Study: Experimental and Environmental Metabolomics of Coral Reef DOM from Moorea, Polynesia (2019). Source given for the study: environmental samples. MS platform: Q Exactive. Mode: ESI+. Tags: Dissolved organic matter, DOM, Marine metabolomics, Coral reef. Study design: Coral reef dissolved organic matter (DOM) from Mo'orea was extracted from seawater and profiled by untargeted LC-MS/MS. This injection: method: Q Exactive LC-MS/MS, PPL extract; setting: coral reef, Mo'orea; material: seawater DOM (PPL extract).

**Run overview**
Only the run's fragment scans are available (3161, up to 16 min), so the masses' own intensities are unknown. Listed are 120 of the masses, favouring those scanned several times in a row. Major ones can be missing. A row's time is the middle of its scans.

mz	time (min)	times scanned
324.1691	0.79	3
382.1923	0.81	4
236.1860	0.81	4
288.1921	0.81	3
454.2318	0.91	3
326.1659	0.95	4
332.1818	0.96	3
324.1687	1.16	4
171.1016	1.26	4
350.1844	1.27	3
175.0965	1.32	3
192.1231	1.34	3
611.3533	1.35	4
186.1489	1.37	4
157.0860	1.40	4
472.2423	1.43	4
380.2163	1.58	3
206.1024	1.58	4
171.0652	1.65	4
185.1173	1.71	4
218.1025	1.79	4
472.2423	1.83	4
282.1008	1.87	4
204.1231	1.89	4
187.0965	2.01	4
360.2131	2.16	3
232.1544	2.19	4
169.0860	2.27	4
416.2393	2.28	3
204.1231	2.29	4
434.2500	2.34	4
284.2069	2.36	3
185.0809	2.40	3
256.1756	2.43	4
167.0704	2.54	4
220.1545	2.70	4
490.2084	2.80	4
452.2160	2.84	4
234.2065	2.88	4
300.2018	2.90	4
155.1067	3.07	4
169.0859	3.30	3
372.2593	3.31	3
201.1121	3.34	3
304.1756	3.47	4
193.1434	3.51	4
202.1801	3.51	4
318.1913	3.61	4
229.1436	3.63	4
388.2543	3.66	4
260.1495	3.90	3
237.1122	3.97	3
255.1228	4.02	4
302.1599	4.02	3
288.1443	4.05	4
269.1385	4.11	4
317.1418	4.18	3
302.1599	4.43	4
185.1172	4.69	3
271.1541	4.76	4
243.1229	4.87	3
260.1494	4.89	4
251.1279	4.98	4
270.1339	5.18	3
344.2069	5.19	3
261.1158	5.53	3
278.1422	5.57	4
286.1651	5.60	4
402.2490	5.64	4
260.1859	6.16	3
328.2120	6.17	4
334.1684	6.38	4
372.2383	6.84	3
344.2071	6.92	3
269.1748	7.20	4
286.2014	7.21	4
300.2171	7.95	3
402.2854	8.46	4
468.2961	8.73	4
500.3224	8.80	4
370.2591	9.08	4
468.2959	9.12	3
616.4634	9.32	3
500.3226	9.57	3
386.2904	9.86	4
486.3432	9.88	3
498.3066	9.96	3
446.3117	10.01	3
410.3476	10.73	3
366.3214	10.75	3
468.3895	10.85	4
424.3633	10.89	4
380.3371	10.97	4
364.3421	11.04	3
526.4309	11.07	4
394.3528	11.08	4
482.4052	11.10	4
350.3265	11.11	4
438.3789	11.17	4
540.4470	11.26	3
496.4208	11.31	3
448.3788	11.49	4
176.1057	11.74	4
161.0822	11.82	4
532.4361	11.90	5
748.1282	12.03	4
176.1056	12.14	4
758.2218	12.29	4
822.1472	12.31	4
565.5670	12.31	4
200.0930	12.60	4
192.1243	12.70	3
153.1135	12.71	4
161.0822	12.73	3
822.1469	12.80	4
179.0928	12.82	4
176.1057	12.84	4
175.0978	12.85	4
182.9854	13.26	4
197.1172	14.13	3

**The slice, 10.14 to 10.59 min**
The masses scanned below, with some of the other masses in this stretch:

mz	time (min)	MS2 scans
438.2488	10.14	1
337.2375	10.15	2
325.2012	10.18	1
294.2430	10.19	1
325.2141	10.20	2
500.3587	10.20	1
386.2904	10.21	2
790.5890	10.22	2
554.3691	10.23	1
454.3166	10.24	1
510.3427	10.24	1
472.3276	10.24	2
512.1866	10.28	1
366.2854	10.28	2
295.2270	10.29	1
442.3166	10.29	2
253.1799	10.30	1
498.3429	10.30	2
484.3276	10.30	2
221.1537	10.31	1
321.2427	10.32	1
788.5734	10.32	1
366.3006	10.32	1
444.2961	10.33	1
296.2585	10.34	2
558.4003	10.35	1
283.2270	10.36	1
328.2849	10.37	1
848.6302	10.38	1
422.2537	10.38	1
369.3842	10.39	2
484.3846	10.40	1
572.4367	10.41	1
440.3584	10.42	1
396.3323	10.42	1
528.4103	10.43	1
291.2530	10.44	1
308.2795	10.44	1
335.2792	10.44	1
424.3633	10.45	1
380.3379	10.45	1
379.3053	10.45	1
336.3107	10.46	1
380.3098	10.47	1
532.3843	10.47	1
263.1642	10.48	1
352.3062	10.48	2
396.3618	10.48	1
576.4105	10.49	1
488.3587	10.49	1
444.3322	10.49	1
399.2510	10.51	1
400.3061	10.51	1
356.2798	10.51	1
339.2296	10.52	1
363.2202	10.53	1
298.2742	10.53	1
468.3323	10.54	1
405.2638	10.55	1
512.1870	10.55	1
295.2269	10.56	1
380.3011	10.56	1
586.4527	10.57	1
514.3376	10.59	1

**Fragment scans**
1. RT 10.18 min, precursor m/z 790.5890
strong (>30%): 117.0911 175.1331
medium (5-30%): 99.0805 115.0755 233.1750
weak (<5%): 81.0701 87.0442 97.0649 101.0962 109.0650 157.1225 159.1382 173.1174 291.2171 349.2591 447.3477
Likely CC(O)COC(C)COC(C)COC(C)COC(C)COC(C)COC(C)COC(C)COC(C)COC(C)COC(C)COC(C)COC(C)CO (C39H80O14, [M+NH4]+). Estimated probability 0.76. Likely class: Organooxygen compounds.
Peaks: 99.0805 = C6H11O+; 101.0962 = C6H13O+; 115.0755 = C6H11O2+; 117.0911 = C6H13O2+; 175.1331 = C9H19O3+; 233.1750 = C12H25O4+
Structure candidates for C39H80O14 [M+NH4]+, most likely first: 0.76 CC(O)COC(C)COC(C)COC(C)COC(C)COC(C)COC(C)COC(C)COC(C)COC(C)COC(C)COC(C)COC(C)CO; 0.24 not listed

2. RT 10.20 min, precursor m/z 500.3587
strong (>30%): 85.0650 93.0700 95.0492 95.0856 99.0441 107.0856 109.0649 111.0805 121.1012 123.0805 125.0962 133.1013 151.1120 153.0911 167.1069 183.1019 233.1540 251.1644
C27H50NO7+; most likely C27H46O7 as [M+NH4]+. No structure assigned. Estimated probability 0.92.
Peaks: 85.0650 = C5H9O+; 93.0700 = C7H9+; 95.0492 = C6H7O+; 95.0856 = C7H11+; 99.0441 = C5H7O2+; 107.0856 = C8H11+; 109.0649 = C7H9O+; 111.0805 = C7H11O+; 125.0962 = C8H13O+; 151.1120 = C10H15O+; 153.0911 = C9H13O2+; 167.1069 = C10H15O2+; 183.1019 = C10H15O3+; 233.1540 = C15H21O2+; 251.1644 = C15H23O3+

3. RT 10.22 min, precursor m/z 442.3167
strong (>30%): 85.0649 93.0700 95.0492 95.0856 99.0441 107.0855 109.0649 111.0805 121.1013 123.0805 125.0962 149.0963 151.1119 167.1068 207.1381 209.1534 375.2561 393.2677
C24H44NO6+; most likely C24H40O6 as [M+NH4]+. No structure assigned. Estimated probability 0.94.
Peaks: 85.0649 = C5H9O+; 93.0700 = C7H9+; 95.0492 = C6H7O+; 95.0856 = C7H11+; 99.0441 = C5H7O2+; 107.0855 = C8H11+; 109.0649 = C7H9O+; 111.0805 = C7H11O+; 125.0962 = C8H13O+; 151.1119 = C10H15O+; 167.1068 = C10H15O2+; 207.1381 = C13H19O2+; 209.1534 = C13H21O2+

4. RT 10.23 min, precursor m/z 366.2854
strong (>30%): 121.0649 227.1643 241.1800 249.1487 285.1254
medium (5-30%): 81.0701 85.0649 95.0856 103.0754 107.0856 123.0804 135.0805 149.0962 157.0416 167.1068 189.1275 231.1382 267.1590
Ion formula probably C18H40NO6+. Another ion of the same compound would help confirm this. Much of the strong signal is not assigned to this ion.

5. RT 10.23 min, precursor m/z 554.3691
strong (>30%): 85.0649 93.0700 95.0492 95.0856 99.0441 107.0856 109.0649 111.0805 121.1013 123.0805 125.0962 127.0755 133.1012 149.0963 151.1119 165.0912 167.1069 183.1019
C30H52NO8+; most likely C30H48O8 as [M+NH4]+. No structure assigned. Estimated probability 0.92.
Peaks: 85.0649 = C5H9O+; 93.0700 = C7H9+; 95.0492 = C6H7O+; 95.0856 = C7H11+; 99.0441 = C5H7O2+; 107.0856 = C8H11+; 109.0649 = C7H9O+; 111.0805 = C7H11O+; 125.0962 = C8H13O+; 127.0755 = C7H11O2+; 151.1119 = C10H15O+; 165.0912 = C10H13O2+; 167.1069 = C10H15O2+; 183.1019 = C10H15O3+

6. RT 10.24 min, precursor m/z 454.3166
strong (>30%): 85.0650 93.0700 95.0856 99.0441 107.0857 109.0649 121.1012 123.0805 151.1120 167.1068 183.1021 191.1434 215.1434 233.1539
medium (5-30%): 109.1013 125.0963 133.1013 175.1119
The ion is C25H44NO6+. Estimated probability 0.97.
Peaks: 85.0650 = C5H9O+; 93.0700 = C7H9+; 95.0856 = C7H11+; 99.0441 = C5H7O2+; 107.0857 = C8H11+; 109.0649 = C7H9O+; 109.1013 = C8H13+; 125.0963 = C8H13O+; 151.1120 = C10H15O+; 167.1068 = C10H15O2+; 175.1119 = C12H15O+; 183.1021 = C10H15O3+; 191.1434 = C13H19O+; 215.1434 = C15H19O+; 233.1539 = C15H21O2+

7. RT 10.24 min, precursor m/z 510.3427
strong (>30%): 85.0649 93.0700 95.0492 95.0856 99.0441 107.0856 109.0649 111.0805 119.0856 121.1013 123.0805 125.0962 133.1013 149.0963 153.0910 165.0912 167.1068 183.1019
C28H48NO7+; most likely C28H44O7 as [M+NH4]+. No structure assigned. Estimated probability 0.96.
Peaks: 85.0649 = C5H9O+; 93.0700 = C7H9+; 95.0492 = C6H7O+; 95.0856 = C7H11+; 99.0441 = C5H7O2+; 107.0856 = C8H11+; 109.0649 = C7H9O+; 111.0805 = C7H11O+; 119.0856 = C9H11+; 125.0962 = C8H13O+; 153.0910 = C9H13O2+; 165.0912 = C10H13O2+; 167.1068 = C10H15O2+; 183.1019 = C10H15O3+

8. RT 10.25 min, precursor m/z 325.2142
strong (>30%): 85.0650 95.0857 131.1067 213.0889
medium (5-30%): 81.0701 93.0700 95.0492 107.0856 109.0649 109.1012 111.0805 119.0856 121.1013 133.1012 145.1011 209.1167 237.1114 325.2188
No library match. Formula candidates: C15H34O5P+, score 0.09. Fragments with one fitting formula: 131.1067 C7H15O2+, 119.0856 C9H11+, 111.0805 C7H11O+, 109.1012 C8H13+, 109.0649 C7H9O+, 107.0856 C8H11+, 95.0857 C7H11+, 95.0492 C6H7O+, 93.0700 C7H9+, 85.0650 C5H9O+, 81.0701 C6H9+.

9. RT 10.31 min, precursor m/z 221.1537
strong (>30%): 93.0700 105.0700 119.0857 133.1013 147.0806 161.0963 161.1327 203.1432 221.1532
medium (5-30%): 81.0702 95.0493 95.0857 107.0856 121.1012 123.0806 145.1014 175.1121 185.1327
The ion is C14H21O2+. Estimated probability 0.99.
Peaks: 81.0702 = C6H9+; 93.0700 = C7H9+; 95.0493 = C6H7O+; 95.0857 = C7H11+; 105.0700 = C8H9+; 107.0856 = C8H11+; 119.0857 = C9H11+; 147.0806 = C10H11O+; 161.0963 = C11H13O+; 161.1327 = C12H17+; 175.1121 = C12H15O+; 185.1327 = C14H17+; 203.1432 = C14H19O+; 221.1532 = C14H21O2+ precursor

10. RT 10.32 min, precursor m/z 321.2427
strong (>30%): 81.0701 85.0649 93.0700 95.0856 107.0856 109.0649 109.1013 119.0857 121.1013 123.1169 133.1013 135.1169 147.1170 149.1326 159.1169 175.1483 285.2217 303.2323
C20H33O3+; most likely C20H32O3 as [M+H]+. No structure assigned. Estimated probability 0.82. Likely class: Prenol lipids.
Peaks: 81.0701 = C6H9+; 85.0649 = C5H9O+; 93.0700 = C7H9+; 95.0856 = C7H11+; 107.0856 = C8H11+; 109.0649 = C7H9O+; 109.1013 = C8H13+; 119.0857 = C9H11+; 123.1169 = C9H15+; 135.1169 = C10H15+; 147.1170 = C11H15+; 149.1326 = C11H17+; 159.1169 = C12H15+; 175.1483 = C13H19+; 285.2217 = C20H29O+; 303.2323 = C20H31O2+

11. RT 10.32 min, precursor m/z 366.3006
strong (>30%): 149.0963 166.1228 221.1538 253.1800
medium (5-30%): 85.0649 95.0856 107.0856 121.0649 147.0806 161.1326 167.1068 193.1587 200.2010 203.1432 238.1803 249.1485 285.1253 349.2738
C22H40NO3+; most likely C22H39NO3 as [M+H]+. No structure assigned. Estimated probability 0.74.
Peaks: 85.0649 = C5H9O+; 95.0856 = C7H11+; 107.0856 = C8H11+; 121.0649 = C8H9O+; 147.0806 = C10H11O+; 161.1326 = C12H17+; 166.1228 = C10H16NO+; 167.1068 = C10H15O2+; 193.1587 = C13H21O+; 200.2010 = C12H26NO+; 221.1538 = C14H21O2+; 238.1803 = C14H24NO2+; 253.1800 = C15H25O3+; 349.2738 = C22H37O3+

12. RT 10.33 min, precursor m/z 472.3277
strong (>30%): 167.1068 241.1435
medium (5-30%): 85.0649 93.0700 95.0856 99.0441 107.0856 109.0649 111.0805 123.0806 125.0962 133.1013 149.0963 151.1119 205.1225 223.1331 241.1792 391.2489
C25H46NO7+; most likely C25H42O7 as [M+NH4]+. No structure assigned. Estimated probability 0.80.
Peaks: 85.0649 = C5H9O+; 93.0700 = C7H9+; 95.0856 = C7H11+; 99.0441 = C5H7O2+; 107.0856 = C8H11+; 109.0649 = C7H9O+; 111.0805 = C7H11O+; 125.0962 = C8H13O+; 151.1119 = C10H15O+; 167.1068 = C10H15O2+; 205.1225 = C13H17O2+; 223.1331 = C13H19O3+; 241.1435 = C13H21O4+; 241.1792 = C14H25O3+; 391.2489 = C23H35O5+

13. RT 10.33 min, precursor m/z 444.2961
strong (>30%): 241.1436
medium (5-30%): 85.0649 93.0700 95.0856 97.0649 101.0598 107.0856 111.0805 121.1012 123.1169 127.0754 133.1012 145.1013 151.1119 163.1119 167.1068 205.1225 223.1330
C23H42NO7+; most likely C23H38O7 as [M+NH4]+. No structure assigned. Estimated probability 0.94.
Peaks: 85.0649 = C5H9O+; 93.0700 = C7H9+; 95.0856 = C7H11+; 97.0649 = C6H9O+; 101.0598 = C5H9O2+; 107.0856 = C8H11+; 111.0805 = C7H11O+; 123.1169 = C9H15+; 127.0754 = C7H11O2+; 151.1119 = C10H15O+; 163.1119 = C11H15O+; 167.1068 = C10H15O2+; 205.1225 = C13H17O2+; 223.1330 = C13H19O3+; 241.1436 = C13H21O4+

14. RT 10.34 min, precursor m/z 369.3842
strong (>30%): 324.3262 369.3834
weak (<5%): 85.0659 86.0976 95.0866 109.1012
Likely Stearamidopropyl dimethylamine, CCCCCCCCCCCCCCCCCC(=O)NCCCN(C)C or a close isomer (C23H48N2O, [M+H]+). Estimated probability 0.81. Likely class: Fatty Acyls.
Peaks: 324.3262 = C21H42NO+; 369.3834 = C23H49N2O+ precursor

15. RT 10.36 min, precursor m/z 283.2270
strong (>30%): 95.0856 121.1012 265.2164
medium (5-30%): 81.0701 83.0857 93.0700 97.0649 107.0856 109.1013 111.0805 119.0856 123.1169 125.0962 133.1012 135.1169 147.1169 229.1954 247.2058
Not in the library, but it fragments like FA 18:2;O offset by -14.0157 = -CH2. Ion C17H31O3+, neutral C17H30O3. Reads as one CH2 fewer (demethylated form or lower homolog). The scaffold is a hypothesis.
Peaks: 81.0701 = C6H9+; 83.0857 = C6H11+; 93.0700 = C7H9+; 95.0856 = C7H11+; 97.0649 = C6H9O+; 107.0856 = C8H11+; 109.1013 = C8H13+; 111.0805 = C7H11O+; 119.0856 = C9H11+; 123.1169 = C9H15+; 125.0962 = C8H13O+; 135.1169 = C10H15+; 147.1169 = C11H15+; 229.1954 = C17H25+; 247.2058 = C17H27O+; 265.2164 = C17H29O2+

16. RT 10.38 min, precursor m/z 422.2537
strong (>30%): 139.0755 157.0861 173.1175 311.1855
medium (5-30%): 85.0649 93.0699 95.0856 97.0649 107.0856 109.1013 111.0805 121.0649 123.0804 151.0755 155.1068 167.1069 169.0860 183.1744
The ion is C23H36NO6+. Estimated probability 0.97.
Peaks: 85.0649 = C5H9O+; 93.0699 = C7H9+; 95.0856 = C7H11+; 97.0649 = C6H9O+; 107.0856 = C8H11+; 109.1013 = C8H13+; 111.0805 = C7H11O+; 121.0649 = C8H9O+; 139.0755 = C8H11O2+; 151.0755 = C9H11O2+; 155.1068 = C9H15O2+; 157.0861 = C8H13O3+; 167.1069 = C10H15O2+; 169.0860 = C9H13O3+; 173.1175 = C9H17O3+; 183.1744 = C12H23O+; 311.1855 = C17H27O5+

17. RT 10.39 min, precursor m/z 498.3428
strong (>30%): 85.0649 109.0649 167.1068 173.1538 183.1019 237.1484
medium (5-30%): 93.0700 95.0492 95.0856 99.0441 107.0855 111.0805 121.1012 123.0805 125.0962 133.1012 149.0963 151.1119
C27H48NO7+; most likely C27H44O7 as [M+NH4]+. No structure assigned. Estimated probability 0.94.
Peaks: 85.0649 = C5H9O+; 93.0700 = C7H9+; 95.0492 = C6H7O+; 95.0856 = C7H11+; 99.0441 = C5H7O2+; 107.0855 = C8H11+; 109.0649 = C7H9O+; 111.0805 = C7H11O+; 125.0962 = C8H13O+; 151.1119 = C10H15O+; 167.1068 = C10H15O2+; 173.1538 = C10H21O2+; 183.1019 = C10H15O3+; 237.1484 = C14H21O3+

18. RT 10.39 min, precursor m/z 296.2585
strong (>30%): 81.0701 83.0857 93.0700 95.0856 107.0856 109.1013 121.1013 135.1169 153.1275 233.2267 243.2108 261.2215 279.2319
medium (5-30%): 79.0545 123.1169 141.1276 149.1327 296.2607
The ion is C18H34NO2+. Estimated probability 1.00.
Peaks: 79.0545 = C6H7+; 81.0701 = C6H9+; 83.0857 = C6H11+; 93.0700 = C7H9+; 95.0856 = C7H11+; 107.0856 = C8H11+; 109.1013 = C8H13+; 123.1169 = C9H15+; 135.1169 = C10H15+; 141.1276 = C9H17O+; 149.1327 = C11H17+; 153.1275 = C10H17O+; 233.2267 = C17H29+; 243.2108 = C18H27+; 261.2215 = C18H29O+; 279.2319 = C18H31O2+; 296.2607 = C18H34NO2+ precursor

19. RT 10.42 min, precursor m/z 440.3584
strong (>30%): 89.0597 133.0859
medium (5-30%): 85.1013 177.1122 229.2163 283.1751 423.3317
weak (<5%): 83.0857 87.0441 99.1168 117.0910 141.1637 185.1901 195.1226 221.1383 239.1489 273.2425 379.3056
C22H50NO7+; most likely C22H46O7 as [M+NH4]+. No structure assigned. Estimated probability 1.00. Likely class: Organooxygen compounds.
Peaks: 85.1013 = C6H13+; 89.0597 = C4H9O2+; 177.1122 = C8H17O4+; 229.2163 = C14H29O2+; 283.1751 = C12H27O7+; 423.3317 = C22H47O7+
Structure candidates for C22H46O7 [M+NH4]+, most likely first: 0.45 CCCCCCCCCCOCCOCCOCCOCCOCCOCCO; 0.06 CC(C)CCCCCCCOCCOCCOCCOCCOCCOCCO; 0.49 not listed

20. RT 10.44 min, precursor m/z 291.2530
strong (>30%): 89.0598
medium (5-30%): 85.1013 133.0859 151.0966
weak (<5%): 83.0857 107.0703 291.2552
The ion is C16H35O4+. Estimated probability 1.00. Likely class: Organooxygen compounds.
Peaks: 85.1013 = C6H13+; 107.0703 = C4H11O3+; 151.0966 = C6H15O4+; 291.2552 = C16H35O4+ precursor

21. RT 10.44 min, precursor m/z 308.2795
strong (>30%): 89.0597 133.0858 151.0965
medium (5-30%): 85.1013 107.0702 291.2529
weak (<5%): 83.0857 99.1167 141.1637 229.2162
[M+NH4]+ of C16H34O4; a weak lead is 2-[2-(2-decoxyethoxy)ethoxy]ethanol, CCCCCCCCCCOCCOCCOCCO or something close to it. Estimated probability 0.56.
Peaks: 85.1013 = C6H13+; 107.0702 = C4H11O3+; 151.0965 = C6H15O4+; 291.2529 = C16H35O4+

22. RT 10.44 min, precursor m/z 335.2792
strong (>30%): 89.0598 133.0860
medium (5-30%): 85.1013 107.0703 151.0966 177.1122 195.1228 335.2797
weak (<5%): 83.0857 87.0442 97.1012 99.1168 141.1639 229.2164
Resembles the [M+H]+ spectrum of Tetraethyleneglycol monobutyl ether (CCCCOCCOCCOCCOCCO, m/z 251.1853); the precursor differs by +C6H12. Formula C18H38O5, [M+H]+. The scaffold is a hypothesis.
Peaks: 83.0857 = C6H11+; 87.0442 = C4H7O2+; 107.0703 = C4H11O3+; 141.1639 = C10H21+; 151.0966 = C6H15O4+; 195.1228 = C8H19O5+; 229.2164 = C14H29O2+; 335.2797 = C18H39O5+ precursor

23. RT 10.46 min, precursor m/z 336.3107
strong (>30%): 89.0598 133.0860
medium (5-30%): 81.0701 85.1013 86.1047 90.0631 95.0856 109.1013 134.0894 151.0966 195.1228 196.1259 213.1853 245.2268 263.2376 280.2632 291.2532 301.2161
Likely Triethylene Glycol Monododecyl Ether, CCCCCCCCCCCCOCCOCCOCCO or a close isomer (C18H38O4, [M+NH4]+). Estimated probability 0.77.
Peaks: 81.0701 = C6H9+; 85.1013 = C6H13+; 95.0856 = C7H11+; 109.1013 = C8H13+; 151.0966 = C6H15O4+; 291.2532 = C16H35O4+
Structure candidates for C18H38O4 [M+NH4]+, most likely first: 0.31 Triethylene Glycol Monododecyl Ether, CCCCCCCCCCCCOCCOCCOCCO; 0.69 not listed

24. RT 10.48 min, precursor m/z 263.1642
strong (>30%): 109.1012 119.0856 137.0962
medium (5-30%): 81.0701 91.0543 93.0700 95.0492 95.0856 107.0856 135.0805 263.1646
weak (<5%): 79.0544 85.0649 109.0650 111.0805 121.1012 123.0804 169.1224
The ion is C16H23O3+. Estimated probability 1.00.
Peaks: 81.0701 = C6H9+; 91.0543 = C7H7+; 93.0700 = C7H9+; 95.0492 = C6H7O+; 95.0856 = C7H11+; 107.0856 = C8H11+; 109.0650 = C7H9O+; 109.1012 = C8H13+; 119.0856 = C9H11+; 137.0962 = C9H13O+; 169.1224 = C10H17O2+; 263.1646 = C16H23O3+ precursor

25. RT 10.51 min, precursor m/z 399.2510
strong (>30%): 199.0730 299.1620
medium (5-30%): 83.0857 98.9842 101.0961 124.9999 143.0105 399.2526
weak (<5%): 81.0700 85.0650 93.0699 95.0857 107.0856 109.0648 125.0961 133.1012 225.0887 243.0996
C18H39O7P, seen as [M+H]+. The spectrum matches Tri(butoxyethyl)phosphate, C(COCCCC)OP(=O)(OCCOCCCC)OCCOCCCC (MSI level 2). Belongs to Organic acids and derivatives / Organic phosphoric acids and derivatives.
Peaks: 83.0857 = C6H11+; 98.9842 = H4O4P+; 101.0961 = C6H13O+ (piece *CCOCCCC); 124.9999 = C2H6O4P+; 143.0105 = C2H8O5P+; 199.0730 = C6H16O5P+; 225.0887 = C8H18O5P+; 243.0996 = C8H20O6P+; 299.1620 = C12H28O6P+ (piece *OP(=O)(OCCOCCCC)OCCOCCCC); 399.2526 = C18H40O7P+ precursor

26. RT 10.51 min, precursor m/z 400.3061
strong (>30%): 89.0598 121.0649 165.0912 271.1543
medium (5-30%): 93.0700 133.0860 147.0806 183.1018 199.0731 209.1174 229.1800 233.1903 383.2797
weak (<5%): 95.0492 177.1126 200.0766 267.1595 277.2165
The ion is C22H42NO5+. Estimated probability 1.00.
Peaks: 93.0700 = C7H9+; 121.0649 = C8H9O+; 147.0806 = C10H11O+; 165.0912 = C10H13O2+; 183.1018 = C10H15O3+; 209.1174 = C12H17O3+; 229.1800 = C13H25O3+; 271.1543 = C14H23O5+; 383.2797 = C22H39O5+

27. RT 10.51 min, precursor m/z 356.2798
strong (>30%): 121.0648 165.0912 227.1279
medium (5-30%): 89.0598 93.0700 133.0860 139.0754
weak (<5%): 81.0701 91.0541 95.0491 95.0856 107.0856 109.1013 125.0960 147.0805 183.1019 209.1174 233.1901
The ion is C20H38NO4+. Estimated probability 1.00. Likely class: Benzene and substituted derivatives.
Peaks: 93.0700 = C7H9+; 121.0648 = C8H9O+; 139.0754 = C8H11O2+; 165.0912 = C10H13O2+; 227.1279 = C12H19O4+

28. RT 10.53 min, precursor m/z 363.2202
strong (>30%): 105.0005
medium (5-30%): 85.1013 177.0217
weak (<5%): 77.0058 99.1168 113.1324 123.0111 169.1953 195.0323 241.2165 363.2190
C18H35O5S+; most likely C18H34O5S as [M+H]+. No structure assigned. Estimated probability 0.98. Likely class: Carboxylic acids and derivatives.
Peaks: 85.1013 = C6H13+; 105.0005 = C3H5O2S+; 177.0217 = C6H9O4S+; 363.2190 = C18H35O5S+ precursor
Structure candidates for C18H34O5S [M+H]+, most likely first: 0.12 CCCCCCCCCCCCOC(=O)CCS(=O)CCC(=O)O (in silico); 0.88 not listed

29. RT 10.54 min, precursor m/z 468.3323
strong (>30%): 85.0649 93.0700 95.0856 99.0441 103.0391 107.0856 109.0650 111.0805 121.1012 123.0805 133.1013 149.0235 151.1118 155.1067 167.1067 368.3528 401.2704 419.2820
The ion is C26H46NO6+. Estimated probability 0.97.
Peaks: 85.0649 = C5H9O+; 93.0700 = C7H9+; 95.0856 = C7H11+; 99.0441 = C5H7O2+; 103.0391 = C4H7O3+; 107.0856 = C8H11+; 109.0650 = C7H9O+; 111.0805 = C7H11O+; 149.0235 = C8H5O3+; 151.1118 = C10H15O+; 155.1067 = C9H15O2+; 167.1067 = C10H15O2+; 368.3528 = C23H46NO2+

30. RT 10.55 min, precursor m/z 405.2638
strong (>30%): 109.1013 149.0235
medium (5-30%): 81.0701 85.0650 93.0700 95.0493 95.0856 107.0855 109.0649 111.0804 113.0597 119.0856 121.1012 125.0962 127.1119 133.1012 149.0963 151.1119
C24H37O5+; most likely C24H36O5 as [M+H]+. No structure assigned. Estimated probability 0.92.
Peaks: 81.0701 = C6H9+; 85.0650 = C5H9O+; 93.0700 = C7H9+; 95.0493 = C6H7O+; 95.0856 = C7H11+; 107.0855 = C8H11+; 109.0649 = C7H9O+; 109.1013 = C8H13+; 111.0804 = C7H11O+; 113.0597 = C6H9O2+; 119.0856 = C9H11+; 125.0962 = C8H13O+; 127.1119 = C8H15O+; 149.0235 = C8H5O3+; 151.1119 = C10H15O+

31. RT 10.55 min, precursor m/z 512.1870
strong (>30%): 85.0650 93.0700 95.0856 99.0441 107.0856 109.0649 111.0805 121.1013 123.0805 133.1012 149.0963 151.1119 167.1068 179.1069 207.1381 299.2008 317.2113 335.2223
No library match. Formula candidates: C18H36NNaO12P+, score 0.10. Fragments with one fitting formula: 151.1119 C10H15O+, 111.0805 C7H11O+, 109.0649 C7H9O+, 107.0856 C8H11+, 99.0441 C5H7O2+, 95.0856 C7H11+, 93.0700 C7H9+, 85.0650 C5H9O+.

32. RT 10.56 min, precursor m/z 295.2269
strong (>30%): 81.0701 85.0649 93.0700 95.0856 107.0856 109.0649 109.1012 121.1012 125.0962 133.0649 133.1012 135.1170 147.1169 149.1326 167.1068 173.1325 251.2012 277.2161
The ion is C18H31O3+. Estimated probability 1.00.
Peaks: 81.0701 = C6H9+; 85.0649 = C5H9O+; 93.0700 = C7H9+; 95.0856 = C7H11+; 107.0856 = C8H11+; 109.0649 = C7H9O+; 109.1012 = C8H13+; 125.0962 = C8H13O+; 133.0649 = C9H9O+; 135.1170 = C10H15+; 147.1169 = C11H15+; 149.1326 = C11H17+; 167.1068 = C10H15O2+; 251.2012 = C16H27O2+; 277.2161 = C18H29O2+

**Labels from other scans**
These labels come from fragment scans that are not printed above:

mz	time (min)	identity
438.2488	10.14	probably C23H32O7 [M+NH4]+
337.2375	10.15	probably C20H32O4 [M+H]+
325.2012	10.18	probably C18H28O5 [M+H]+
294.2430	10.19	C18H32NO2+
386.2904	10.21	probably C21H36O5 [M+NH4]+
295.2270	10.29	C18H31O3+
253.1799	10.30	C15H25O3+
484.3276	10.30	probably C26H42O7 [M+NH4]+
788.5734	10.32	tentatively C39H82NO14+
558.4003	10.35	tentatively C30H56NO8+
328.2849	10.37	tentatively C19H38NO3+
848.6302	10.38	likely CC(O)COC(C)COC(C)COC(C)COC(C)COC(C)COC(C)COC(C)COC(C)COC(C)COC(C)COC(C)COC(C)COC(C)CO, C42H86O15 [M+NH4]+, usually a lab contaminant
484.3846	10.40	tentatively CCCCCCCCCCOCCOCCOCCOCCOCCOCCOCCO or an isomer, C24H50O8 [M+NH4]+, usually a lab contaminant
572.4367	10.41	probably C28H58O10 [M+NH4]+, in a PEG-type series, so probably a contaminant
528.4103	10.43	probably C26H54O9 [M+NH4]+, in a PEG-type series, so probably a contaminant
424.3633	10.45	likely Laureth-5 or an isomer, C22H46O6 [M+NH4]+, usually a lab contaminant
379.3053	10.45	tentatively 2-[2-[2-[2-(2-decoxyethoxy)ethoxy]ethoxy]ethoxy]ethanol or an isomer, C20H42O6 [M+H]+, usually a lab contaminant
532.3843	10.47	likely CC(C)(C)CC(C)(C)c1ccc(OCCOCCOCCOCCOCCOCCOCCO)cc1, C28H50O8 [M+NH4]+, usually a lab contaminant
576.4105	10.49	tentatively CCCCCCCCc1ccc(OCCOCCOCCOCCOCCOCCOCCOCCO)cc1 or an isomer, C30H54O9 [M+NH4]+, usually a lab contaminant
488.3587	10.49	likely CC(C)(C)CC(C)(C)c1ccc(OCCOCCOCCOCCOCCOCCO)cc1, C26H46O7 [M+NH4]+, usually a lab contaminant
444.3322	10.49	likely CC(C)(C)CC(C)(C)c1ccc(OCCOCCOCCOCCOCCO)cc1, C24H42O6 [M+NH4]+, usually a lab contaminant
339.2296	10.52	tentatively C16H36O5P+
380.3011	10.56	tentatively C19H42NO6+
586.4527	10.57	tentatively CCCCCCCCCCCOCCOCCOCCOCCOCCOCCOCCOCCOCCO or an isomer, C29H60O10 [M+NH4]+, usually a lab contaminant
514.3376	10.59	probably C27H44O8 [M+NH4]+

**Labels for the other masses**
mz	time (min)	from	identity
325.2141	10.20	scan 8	no label
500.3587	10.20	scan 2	probably C27H46O7 [M+NH4]+
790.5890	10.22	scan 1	likely CC(O)COC(C)COC(C)COC(C)COC(C)COC(C)COC(C)COC(C)COC(C)COC(C)COC(C)COC(C)COC(C)CO, C39H80O14 [M+NH4]+, usually a lab contaminant
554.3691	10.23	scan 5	probably C30H48O8 [M+NH4]+
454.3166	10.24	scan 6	C25H44NO6+
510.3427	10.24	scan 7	probably C28H44O7 [M+NH4]+
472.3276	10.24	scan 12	probably C25H42O7 [M+NH4]+
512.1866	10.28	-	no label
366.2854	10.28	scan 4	tentatively C18H40NO6+ (the spectrum may be mixed)
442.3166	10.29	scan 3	probably C24H40O6 [M+NH4]+
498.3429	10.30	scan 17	probably C27H44O7 [M+NH4]+
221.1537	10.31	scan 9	C14H21O2+
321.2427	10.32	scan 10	probably C20H32O3 [M+H]+
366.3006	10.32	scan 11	probably C22H39NO3 [M+H]+
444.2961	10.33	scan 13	probably C23H38O7 [M+NH4]+
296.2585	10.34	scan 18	C18H34NO2+
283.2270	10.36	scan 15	C17H31O3+
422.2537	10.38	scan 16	C23H36NO6+
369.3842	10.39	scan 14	likely Stearamidopropyl dimethylamine or an isomer, C23H48N2O [M+H]+, usually a lab contaminant
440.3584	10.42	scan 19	probably C22H46O7 [M+NH4]+, in a PEG-type series, so probably a contaminant
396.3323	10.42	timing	probably [M+NH4]+ of the molecule that gives 379.3053 (C20H42O6), usually a lab contaminant
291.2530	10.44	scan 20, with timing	probably [M+H]+ of the molecule that gives 308.2795 (tentatively 2-[2-(2-decoxyethoxy)ethoxy]ethanol or an isomer), usually a lab contaminant
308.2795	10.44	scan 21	tentatively 2-[2-(2-decoxyethoxy)ethoxy]ethanol or an isomer, C16H34O4 [M+NH4]+, usually a lab contaminant
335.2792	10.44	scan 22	probably C18H38O5 [M+H]+
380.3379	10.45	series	probably an ethoxylated polymer, one of a series 44.026 Da apart in neutral mass
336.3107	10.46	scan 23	likely Triethylene Glycol Monododecyl Ether or an isomer, C18H38O4 [M+NH4]+, usually a lab contaminant
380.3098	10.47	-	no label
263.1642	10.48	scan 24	C16H23O3+
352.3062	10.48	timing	probably [M+NH4]+ of the molecule that gives 335.2792 (C18H38O5)
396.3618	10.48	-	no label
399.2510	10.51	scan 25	putatively Tri(butoxyethyl)phosphate, C18H39O7P [M+H]+, usually a lab contaminant
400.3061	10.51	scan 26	C22H42NO5+, in a PEG-type series, so probably a contaminant
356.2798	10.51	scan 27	C20H38NO4+, in a PEG-type series, so probably a contaminant
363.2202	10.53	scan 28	probably C18H34O5S [M+H]+
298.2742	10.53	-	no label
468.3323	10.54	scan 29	C26H46NO6+
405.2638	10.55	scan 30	probably C24H36O5 [M+H]+
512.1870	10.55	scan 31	no label
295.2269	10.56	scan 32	C18H31O3+

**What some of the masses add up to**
- At 10.44 min, 2 masses probably come from one molecule, tentatively 2-[2-(2-decoxyethoxy)ethoxy]ethanol or an isomer (C16H34O4), usually a lab contaminant: 308.2795 [M+NH4]+ and 291.2530 [M+H]+.
- At 10.44 min, 2 masses probably come from one molecule, C18H38O5: 335.2792 [M+H]+ and 352.3062 [M+NH4]+.
- At 10.45 min, 2 masses probably come from one molecule, tentatively 2-[2-[2-[2-(2-decoxyethoxy)ethoxy]ethoxy]ethoxy]ethanol or an isomer (C20H42O6), usually a lab contaminant: 379.3053 [M+H]+ and 396.3323 [M+NH4]+.